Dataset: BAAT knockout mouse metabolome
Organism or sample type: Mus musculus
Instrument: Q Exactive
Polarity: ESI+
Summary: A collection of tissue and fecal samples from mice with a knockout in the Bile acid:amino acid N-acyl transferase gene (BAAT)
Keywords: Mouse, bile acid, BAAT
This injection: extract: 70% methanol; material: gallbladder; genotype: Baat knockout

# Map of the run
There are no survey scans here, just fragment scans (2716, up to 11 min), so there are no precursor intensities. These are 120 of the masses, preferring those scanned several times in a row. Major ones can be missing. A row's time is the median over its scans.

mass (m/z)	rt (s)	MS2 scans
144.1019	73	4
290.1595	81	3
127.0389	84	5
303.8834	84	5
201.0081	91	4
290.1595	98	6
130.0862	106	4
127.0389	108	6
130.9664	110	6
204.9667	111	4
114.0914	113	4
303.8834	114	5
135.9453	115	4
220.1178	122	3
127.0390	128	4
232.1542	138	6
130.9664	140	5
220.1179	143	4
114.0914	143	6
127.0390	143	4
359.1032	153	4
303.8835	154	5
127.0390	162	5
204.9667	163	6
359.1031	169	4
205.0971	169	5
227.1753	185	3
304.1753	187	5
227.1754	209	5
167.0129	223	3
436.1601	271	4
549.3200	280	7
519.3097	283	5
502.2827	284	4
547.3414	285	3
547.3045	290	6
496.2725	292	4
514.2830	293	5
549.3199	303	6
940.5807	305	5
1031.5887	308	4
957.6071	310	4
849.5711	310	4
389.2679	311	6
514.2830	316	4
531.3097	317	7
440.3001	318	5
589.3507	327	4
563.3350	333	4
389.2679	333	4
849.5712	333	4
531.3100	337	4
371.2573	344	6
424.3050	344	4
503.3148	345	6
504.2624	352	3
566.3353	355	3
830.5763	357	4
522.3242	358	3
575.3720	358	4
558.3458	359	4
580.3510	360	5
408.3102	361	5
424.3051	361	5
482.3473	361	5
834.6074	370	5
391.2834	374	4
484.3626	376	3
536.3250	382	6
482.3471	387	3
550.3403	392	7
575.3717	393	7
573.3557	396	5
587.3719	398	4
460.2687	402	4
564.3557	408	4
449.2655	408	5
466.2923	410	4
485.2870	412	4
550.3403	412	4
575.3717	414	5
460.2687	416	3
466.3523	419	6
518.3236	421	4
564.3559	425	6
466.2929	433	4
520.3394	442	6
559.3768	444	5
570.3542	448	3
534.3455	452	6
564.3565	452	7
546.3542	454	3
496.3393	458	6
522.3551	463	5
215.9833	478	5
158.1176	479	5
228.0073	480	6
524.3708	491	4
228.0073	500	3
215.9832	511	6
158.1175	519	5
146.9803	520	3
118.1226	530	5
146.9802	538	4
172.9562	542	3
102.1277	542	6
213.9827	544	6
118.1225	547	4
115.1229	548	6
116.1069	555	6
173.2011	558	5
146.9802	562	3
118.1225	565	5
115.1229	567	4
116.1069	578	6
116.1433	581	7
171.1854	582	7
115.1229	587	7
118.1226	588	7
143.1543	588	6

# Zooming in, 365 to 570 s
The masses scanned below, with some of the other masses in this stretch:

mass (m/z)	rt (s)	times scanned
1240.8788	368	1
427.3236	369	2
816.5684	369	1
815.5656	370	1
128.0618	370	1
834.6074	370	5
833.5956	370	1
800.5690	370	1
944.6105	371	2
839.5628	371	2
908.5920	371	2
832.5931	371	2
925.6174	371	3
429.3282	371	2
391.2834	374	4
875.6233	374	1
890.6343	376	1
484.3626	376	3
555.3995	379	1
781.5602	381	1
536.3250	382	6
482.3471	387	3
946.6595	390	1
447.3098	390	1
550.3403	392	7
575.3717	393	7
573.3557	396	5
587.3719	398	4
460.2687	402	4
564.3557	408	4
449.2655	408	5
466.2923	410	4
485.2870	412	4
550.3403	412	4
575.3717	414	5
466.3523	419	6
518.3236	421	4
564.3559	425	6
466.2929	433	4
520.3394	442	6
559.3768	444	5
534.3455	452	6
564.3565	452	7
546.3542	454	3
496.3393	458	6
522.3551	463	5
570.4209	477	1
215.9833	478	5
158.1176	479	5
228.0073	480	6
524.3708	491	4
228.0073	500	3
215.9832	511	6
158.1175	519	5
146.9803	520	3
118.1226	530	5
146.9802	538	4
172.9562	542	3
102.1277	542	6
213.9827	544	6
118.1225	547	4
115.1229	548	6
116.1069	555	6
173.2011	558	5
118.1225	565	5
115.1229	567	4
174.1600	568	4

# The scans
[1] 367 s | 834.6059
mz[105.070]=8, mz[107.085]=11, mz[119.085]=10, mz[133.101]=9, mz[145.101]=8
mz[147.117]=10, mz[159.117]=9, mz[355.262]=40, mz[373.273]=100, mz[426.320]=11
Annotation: [2M+NH4]+ of C24H40O5; best candidate, uncertain: cholic acid, CC(CCC(=O)O)C1CCC2C3C(O)CC4CC(O)CCC4(C)C3CC(O)C12C. Likely class: Steroids and steroid derivatives. Another ion of the same compound would help confirm this.
Peak assignments: m/z 105.070 C8H9+; m/z 107.085 C8H11+; m/z 119.085 C9H11+; m/z 133.101 C10H13+; m/z 145.101 C11H13+; m/z 147.117 C11H15+; m/z 159.117 C12H15+; m/z 355.262 C24H35O2+; m/z 373.273 C24H37O3+; m/z 426.320 C24H44NO5+

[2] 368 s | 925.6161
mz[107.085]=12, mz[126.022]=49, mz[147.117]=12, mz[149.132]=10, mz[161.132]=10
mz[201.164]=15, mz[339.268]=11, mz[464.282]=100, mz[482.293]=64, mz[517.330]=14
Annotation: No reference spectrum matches. Formula: undetermined. Low-mass fragments fit 161.132 C12H17+, 149.132 C11H17+, 147.117 C11H15+, 107.085 C8H11+.

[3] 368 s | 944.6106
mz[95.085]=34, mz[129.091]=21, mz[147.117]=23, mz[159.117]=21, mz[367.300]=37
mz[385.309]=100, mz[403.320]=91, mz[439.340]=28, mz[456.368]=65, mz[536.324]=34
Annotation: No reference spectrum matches. Formula: undetermined. Low-mass fragments fit 159.117 C12H15+, 147.117 C11H15+, 129.091 C7H13O2+, 95.085 C7H11+.

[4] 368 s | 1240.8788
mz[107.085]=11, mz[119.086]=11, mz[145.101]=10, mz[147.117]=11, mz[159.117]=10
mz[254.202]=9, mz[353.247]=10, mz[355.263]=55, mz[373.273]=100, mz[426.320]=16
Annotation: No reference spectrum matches. Formula: undetermined. Low-mass fragments fit 159.117 C12H15+, 147.117 C11H15+, 145.101 C11H13+, 119.086 C9H11+, 107.085 C8H11+.

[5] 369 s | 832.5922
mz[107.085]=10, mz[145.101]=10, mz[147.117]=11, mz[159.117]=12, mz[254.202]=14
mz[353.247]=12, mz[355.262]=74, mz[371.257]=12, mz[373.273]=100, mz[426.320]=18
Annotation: C48H82NO10+; most likely C48H78O10 as [M+NH4]+. No structure assigned. A better scan would help confirm this.
Peak assignments: m/z 107.085 C8H11+; m/z 145.101 C11H13+; m/z 147.117 C11H15+; m/z 159.117 C12H15+; m/z 254.202 C19H26+•; m/z 353.247 C24H33O2+; m/z 355.262 C24H35O2+; m/z 371.257 C24H35O3+; m/z 373.273 C24H37O3+; m/z 426.320 C24H44NO5+

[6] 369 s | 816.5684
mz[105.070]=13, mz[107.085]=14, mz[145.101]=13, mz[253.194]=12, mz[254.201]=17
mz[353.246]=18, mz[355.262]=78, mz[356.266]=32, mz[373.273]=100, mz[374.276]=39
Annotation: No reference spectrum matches. Formula: undetermined. Low-mass fragments fit 145.101 C11H13+, 107.085 C8H11+, 105.070 C8H9+.

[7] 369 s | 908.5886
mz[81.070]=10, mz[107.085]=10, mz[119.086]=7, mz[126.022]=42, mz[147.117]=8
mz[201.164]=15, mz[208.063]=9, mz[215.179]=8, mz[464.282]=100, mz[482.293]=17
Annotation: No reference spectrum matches. Formula: undetermined. Low-mass fragments fit 147.117 C11H15+, 119.086 C9H11+, 107.085 C8H11+, 81.070 C6H9+.

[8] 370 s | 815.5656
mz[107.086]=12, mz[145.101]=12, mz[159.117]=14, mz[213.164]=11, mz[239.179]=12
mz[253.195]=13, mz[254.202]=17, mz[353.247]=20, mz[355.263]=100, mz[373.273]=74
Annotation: Elutes with scan 5, and together they fit one molecule, C48H78O10, as [M+NH4]+ there and [M+H]+ here. That would make the ion C48H79O10+.
Peak assignments: m/z 107.086 C8H11+; m/z 145.101 C11H13+; m/z 159.117 C12H15+; m/z 213.164 C16H21+; m/z 239.179 C18H23+; m/z 253.195 C19H25+; m/z 254.202 C19H26+•; m/z 353.247 C24H33O2+; m/z 355.263 C24H35O2+; m/z 373.273 C24H37O3+

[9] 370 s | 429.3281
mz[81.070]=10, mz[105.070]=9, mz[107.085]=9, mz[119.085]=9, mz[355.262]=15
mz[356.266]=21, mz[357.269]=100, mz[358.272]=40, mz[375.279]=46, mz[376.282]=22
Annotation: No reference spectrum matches. Formula: undetermined. Low-mass fragments fit 119.085 C9H11+, 107.085 C8H11+, 105.070 C8H9+, 81.070 C6H9+.

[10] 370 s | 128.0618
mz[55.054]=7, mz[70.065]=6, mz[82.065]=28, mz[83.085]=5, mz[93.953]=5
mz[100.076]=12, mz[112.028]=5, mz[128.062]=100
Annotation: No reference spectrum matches. Formula: undetermined.

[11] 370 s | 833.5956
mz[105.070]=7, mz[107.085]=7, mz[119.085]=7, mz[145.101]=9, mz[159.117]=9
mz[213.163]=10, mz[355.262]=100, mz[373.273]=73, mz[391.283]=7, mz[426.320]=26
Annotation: Ion formula probably C48H82NO10+. The selected precursor is its M+1 isotope peak.

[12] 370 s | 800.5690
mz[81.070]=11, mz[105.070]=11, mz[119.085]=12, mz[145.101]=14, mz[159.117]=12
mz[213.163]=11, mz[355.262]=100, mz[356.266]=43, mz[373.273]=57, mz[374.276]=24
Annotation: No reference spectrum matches. Formula: undetermined. Low-mass fragments fit 159.117 C12H15+, 145.101 C11H13+, 119.085 C9H11+, 105.070 C8H9+, 81.070 C6H9+.

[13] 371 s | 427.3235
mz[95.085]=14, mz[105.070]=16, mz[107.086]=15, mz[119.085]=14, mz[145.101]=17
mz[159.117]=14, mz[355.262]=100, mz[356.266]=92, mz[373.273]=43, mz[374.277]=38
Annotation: [M+NH4]+ of C24H40O5; best candidate, uncertain: cholic acid, CC(CCC(=O)O)C1CCC2C3C(O)CC4CC(O)CCC4(C)C3CC(O)C12C. Likely class: Steroids and steroid derivatives. The selected precursor is its M+1 isotope peak.

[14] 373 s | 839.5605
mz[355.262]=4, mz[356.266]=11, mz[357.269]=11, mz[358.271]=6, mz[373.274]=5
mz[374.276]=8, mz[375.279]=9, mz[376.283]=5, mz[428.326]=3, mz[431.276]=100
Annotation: Elutes with scan 1, and the two masses fit one molecule, C24H40O5, as [2M+NH4]+ there and [2M+Na]+ here. So this ion is probably C48H80NaO10+.
Peak assignments: m/z 373.274 C24H37O3+; m/z 431.276 C24H40NaO5+

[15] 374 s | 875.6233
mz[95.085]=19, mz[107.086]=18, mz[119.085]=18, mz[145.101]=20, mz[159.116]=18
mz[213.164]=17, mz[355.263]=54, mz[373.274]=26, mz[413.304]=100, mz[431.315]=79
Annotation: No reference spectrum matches. Formula: undetermined. Low-mass fragments fit 159.116 C12H15+, 145.101 C11H13+, 119.085 C9H11+, 107.086 C8H11+, 95.085 C7H11+.

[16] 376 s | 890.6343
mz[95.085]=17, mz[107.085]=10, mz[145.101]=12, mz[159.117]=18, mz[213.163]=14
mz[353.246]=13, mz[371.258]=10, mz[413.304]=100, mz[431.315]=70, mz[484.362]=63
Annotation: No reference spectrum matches. Formula: undetermined. Low-mass fragments fit 159.117 C12H15+, 145.101 C11H13+, 107.085 C8H11+, 95.085 C7H11+.

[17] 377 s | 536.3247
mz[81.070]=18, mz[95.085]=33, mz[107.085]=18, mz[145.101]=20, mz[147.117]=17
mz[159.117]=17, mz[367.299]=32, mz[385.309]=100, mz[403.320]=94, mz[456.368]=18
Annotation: C26H50NO8S+; most likely C26H46O8S as [M+NH4]+. No structure assigned. Likely class: Steroids and steroid derivatives.
Peak assignments: m/z 81.070 C6H9+; m/z 95.085 C7H11+; m/z 107.085 C8H11+; m/z 145.101 C11H13+; m/z 147.117 C11H15+; m/z 159.117 C12H15+; m/z 456.368 C26H50NO5+ loss of SO3
Ranked candidates for C26H46O8S [M+NH4]+: CC(CCC(CCO)OS(=O)(=O)O)C1CCC2C3C(O)CC4CC(O)CCC4(C)C3CC(O)C12C (0.18); CC(CCC(O)CCOS(=O)(=O)O)C1CCC2C3C(O)CC4CC(O)CCC4(C)C3CC(O)C12C (in silico) (0.07); not listed (0.75)

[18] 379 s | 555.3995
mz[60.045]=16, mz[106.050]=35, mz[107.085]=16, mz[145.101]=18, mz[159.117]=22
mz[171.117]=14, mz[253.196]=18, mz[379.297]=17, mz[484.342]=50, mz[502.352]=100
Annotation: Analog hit: a known compound | CCC1C(O)C2C(CC(O)C3(C)C(C(C)CC(C)C(=O)O)CCC23)C2(C)CCC(O)CC12 | [M+NH4]+ | delta +87.0320 | +C3H5NO2. That gives C30H51NO7 ([M+NH4]+). Treat the relationship as a lead only.
Peak assignments: m/z 107.085 C8H11+; m/z 145.101 C11H13+; m/z 159.117 C12H15+; m/z 171.117 C13H15+; m/z 253.196 C19H25+; m/z 484.342 C30H46NO4+; m/z 502.352 C30H48NO5+ loss of 2 H2O + NH3

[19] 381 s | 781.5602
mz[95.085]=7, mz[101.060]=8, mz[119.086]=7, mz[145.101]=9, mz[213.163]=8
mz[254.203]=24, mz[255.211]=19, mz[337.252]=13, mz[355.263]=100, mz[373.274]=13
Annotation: Ion formula C48H77O8+; adduct and structure open. Likely class: Steroids and steroid derivatives.
Peak assignments: m/z 95.085 C7H11+; m/z 101.060 C5H9O2+; m/z 119.086 C9H11+; m/z 145.101 C11H13+; m/z 213.163 C16H21+; m/z 254.203 C19H26+•; m/z 255.211 C19H27+; m/z 337.252 C24H33O+; m/z 355.263 C24H35O2+; m/z 373.274 C24H37O3+

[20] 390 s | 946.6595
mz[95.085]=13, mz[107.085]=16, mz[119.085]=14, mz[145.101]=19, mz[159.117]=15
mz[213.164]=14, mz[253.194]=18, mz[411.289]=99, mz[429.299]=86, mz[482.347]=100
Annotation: C54H92NO12+; most likely C27H44O6 as [2M+NH4]+. No structure assigned. Likely class: Steroids and steroid derivatives. Another ion of the same compound would help confirm this.
Peak assignments: m/z 95.085 C7H11+; m/z 107.085 C8H11+; m/z 119.085 C9H11+; m/z 145.101 C11H13+; m/z 159.117 C12H15+; m/z 213.164 C16H21+; m/z 253.194 C19H25+; m/z 411.289 C27H39O3+; m/z 429.299 C27H41O4+; m/z 482.347 C27H48NO6+

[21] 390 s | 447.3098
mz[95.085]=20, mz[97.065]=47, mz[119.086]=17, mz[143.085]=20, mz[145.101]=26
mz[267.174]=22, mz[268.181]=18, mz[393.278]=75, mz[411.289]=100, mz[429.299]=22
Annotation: Appears at about the same time as scan 20, and together they fit one molecule, C27H44O6, as [2M+NH4]+ there and [M+H-H2O]+ here. That would make the ion C27H43O5+.
Peak assignments: m/z 95.085 C7H11+; m/z 97.065 C6H9O+; m/z 119.086 C9H11+; m/z 143.085 C11H11+; m/z 145.101 C11H13+; m/z 268.181 C19H24O+•; m/z 393.278 C27H37O2+ loss of 3 H2O; m/z 411.289 C27H39O3+ loss of 2 H2O; m/z 429.299 C27H41O4+ loss of H2O
Ranked candidates for C27H42O5 [M+H]+: 7alpha,12alpha-dihydroxy-3-oxocholest-4-en-27-oic acid, CC(CCCC(C)C1CCC2C3C(O)CC4=CC(=O)CCC4(C)C3CC(O)C12C)C(=O)O (0.35); CC(CCC(O)C(C)C(=O)O)C1CCC2C3C(O)CC4=CC(=O)CCC4(C)C3CCC12C (0.07); not listed (0.58)

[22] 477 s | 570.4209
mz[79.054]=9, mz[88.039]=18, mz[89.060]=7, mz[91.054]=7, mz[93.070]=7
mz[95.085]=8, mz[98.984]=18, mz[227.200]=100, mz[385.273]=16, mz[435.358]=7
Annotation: [M+NH4]+ of C28H56O10; a weak lead is CCCCCCCCCCCC(=O)OCCOCCOCCOCCOCCOCCOCCOCCO or something close to it.
Peak assignments: m/z 79.054 C6H7+; m/z 89.060 C4H9O2+; m/z 91.054 C7H7+; m/z 93.070 C7H9+; m/z 95.085 C7H11+; m/z 227.200 C14H27O2+

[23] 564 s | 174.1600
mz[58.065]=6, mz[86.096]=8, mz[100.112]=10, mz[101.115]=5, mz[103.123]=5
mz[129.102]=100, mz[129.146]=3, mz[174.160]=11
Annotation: Ion formula probably C8H20N3O+.
Peak assignments: m/z 58.065 C3H8N+; m/z 86.096 C5H12N+ loss of C3H8N2O; m/z 100.112 C6H14N+ loss of C2H6N2O; m/z 103.123 C5H15N2+ loss of C3H5NO; m/z 129.102 C6H13N2O+ loss of C2H7N; m/z 174.160 C8H20N3O+ (precursor)

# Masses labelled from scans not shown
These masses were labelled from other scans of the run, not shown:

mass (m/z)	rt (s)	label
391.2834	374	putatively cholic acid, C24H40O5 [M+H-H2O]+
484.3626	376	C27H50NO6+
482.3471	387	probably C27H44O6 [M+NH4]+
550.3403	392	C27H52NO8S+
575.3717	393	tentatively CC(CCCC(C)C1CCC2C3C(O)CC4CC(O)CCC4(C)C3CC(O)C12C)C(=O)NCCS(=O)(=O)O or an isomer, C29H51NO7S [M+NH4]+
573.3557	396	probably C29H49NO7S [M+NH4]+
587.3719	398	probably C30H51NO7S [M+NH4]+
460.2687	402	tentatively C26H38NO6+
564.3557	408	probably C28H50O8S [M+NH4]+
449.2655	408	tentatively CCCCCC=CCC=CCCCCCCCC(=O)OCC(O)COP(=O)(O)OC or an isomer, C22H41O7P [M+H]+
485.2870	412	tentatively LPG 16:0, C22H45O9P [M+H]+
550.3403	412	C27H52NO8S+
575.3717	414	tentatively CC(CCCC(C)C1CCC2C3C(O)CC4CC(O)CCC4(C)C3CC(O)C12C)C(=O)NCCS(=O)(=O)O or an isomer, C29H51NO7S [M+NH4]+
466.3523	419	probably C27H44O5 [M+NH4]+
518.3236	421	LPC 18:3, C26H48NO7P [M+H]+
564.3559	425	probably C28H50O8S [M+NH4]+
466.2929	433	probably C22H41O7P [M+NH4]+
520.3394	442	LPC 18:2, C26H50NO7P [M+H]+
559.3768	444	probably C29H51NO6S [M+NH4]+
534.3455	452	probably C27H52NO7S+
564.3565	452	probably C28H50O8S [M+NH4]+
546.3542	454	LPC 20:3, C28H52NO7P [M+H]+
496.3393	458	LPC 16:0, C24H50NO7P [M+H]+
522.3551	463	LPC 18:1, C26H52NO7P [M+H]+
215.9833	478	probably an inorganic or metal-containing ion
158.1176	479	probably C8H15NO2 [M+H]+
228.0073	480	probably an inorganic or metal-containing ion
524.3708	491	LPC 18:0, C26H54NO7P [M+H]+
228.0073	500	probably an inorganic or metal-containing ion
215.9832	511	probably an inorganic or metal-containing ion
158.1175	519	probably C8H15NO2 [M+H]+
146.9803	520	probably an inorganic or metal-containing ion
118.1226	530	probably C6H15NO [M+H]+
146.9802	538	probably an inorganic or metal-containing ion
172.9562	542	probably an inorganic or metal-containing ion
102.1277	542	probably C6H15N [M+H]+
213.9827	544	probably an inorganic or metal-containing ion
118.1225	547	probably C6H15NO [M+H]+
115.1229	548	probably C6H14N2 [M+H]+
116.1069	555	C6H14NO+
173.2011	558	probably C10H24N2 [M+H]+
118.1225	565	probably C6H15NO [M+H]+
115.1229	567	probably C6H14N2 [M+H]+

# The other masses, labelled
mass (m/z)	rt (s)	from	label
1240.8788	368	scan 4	unassigned
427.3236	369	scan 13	perhaps an isotope peak of C24H44NO5+
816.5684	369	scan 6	unassigned
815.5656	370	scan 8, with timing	probably [M+H]+ of the molecule that gives 832.5931 (C48H78O10)
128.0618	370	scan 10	unassigned
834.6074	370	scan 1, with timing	probably [2M+NH4]+ of the molecule that gives 391.2834 (putatively cholic acid)
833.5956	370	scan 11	perhaps an isotope peak of C48H82NO10+
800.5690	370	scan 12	unassigned
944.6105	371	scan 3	unassigned
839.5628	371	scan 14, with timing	probably [2M+Na]+ of the molecule that gives 391.2834 (putatively cholic acid)
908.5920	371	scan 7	unassigned
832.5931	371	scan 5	probably C48H78O10 [M+NH4]+
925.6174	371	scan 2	unassigned
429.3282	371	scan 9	unassigned
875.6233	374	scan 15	unassigned
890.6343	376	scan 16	unassigned
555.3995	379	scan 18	probably C30H51NO7 [M+NH4]+
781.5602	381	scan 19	C48H77O8+
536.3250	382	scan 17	probably C26H46O8S [M+NH4]+
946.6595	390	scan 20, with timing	probably [2M+NH4]+ of the molecule that gives 482.3471 (C27H44O6)
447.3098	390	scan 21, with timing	probably [M+H-H2O]+ of the molecule that gives 482.3471 (C27H44O6)
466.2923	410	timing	probably [M+NH4]+ of the molecule that gives 449.2655 (tentatively CCCCCC=CCC=CCCCCCCCC(=O)OCC(O)COP(=O)(O)OC or an isomer)
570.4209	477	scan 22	tentatively CCCCCCCCCCCC(=O)OCCOCCOCCOCCOCCOCCOCCOCCO or an isomer, C28H56O10 [M+NH4]+, usually a lab contaminant
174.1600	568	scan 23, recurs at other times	tentatively C8H20N3O+ (perhaps background, or a peak's tail)

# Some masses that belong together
- At 371 s, 2 masses probably come from one molecule, C48H78O10: 832.5931 [M+NH4]+ and 815.5656 [M+H]+.
- At 374 s, 3 masses probably come from one molecule, putatively cholic acid (C24H40O5): 391.2834 [M+H-H2O]+, 839.5628 [2M+Na]+ and 834.6074 [2M+NH4]+.
- At 387 s, 3 masses probably come from one molecule, C27H44O6: 482.3471 [M+NH4]+, 447.3098 [M+H-H2O]+ and 946.6595 [2M+NH4]+.
- At 408 s, 2 masses probably come from one molecule, tentatively CCCCCC=CCC=CCCCCCCCC(=O)OCC(O)COP(=O)(O)OC or an isomer (C22H41O7P): 449.2655 [M+H]+ and 466.2923 [M+NH4]+.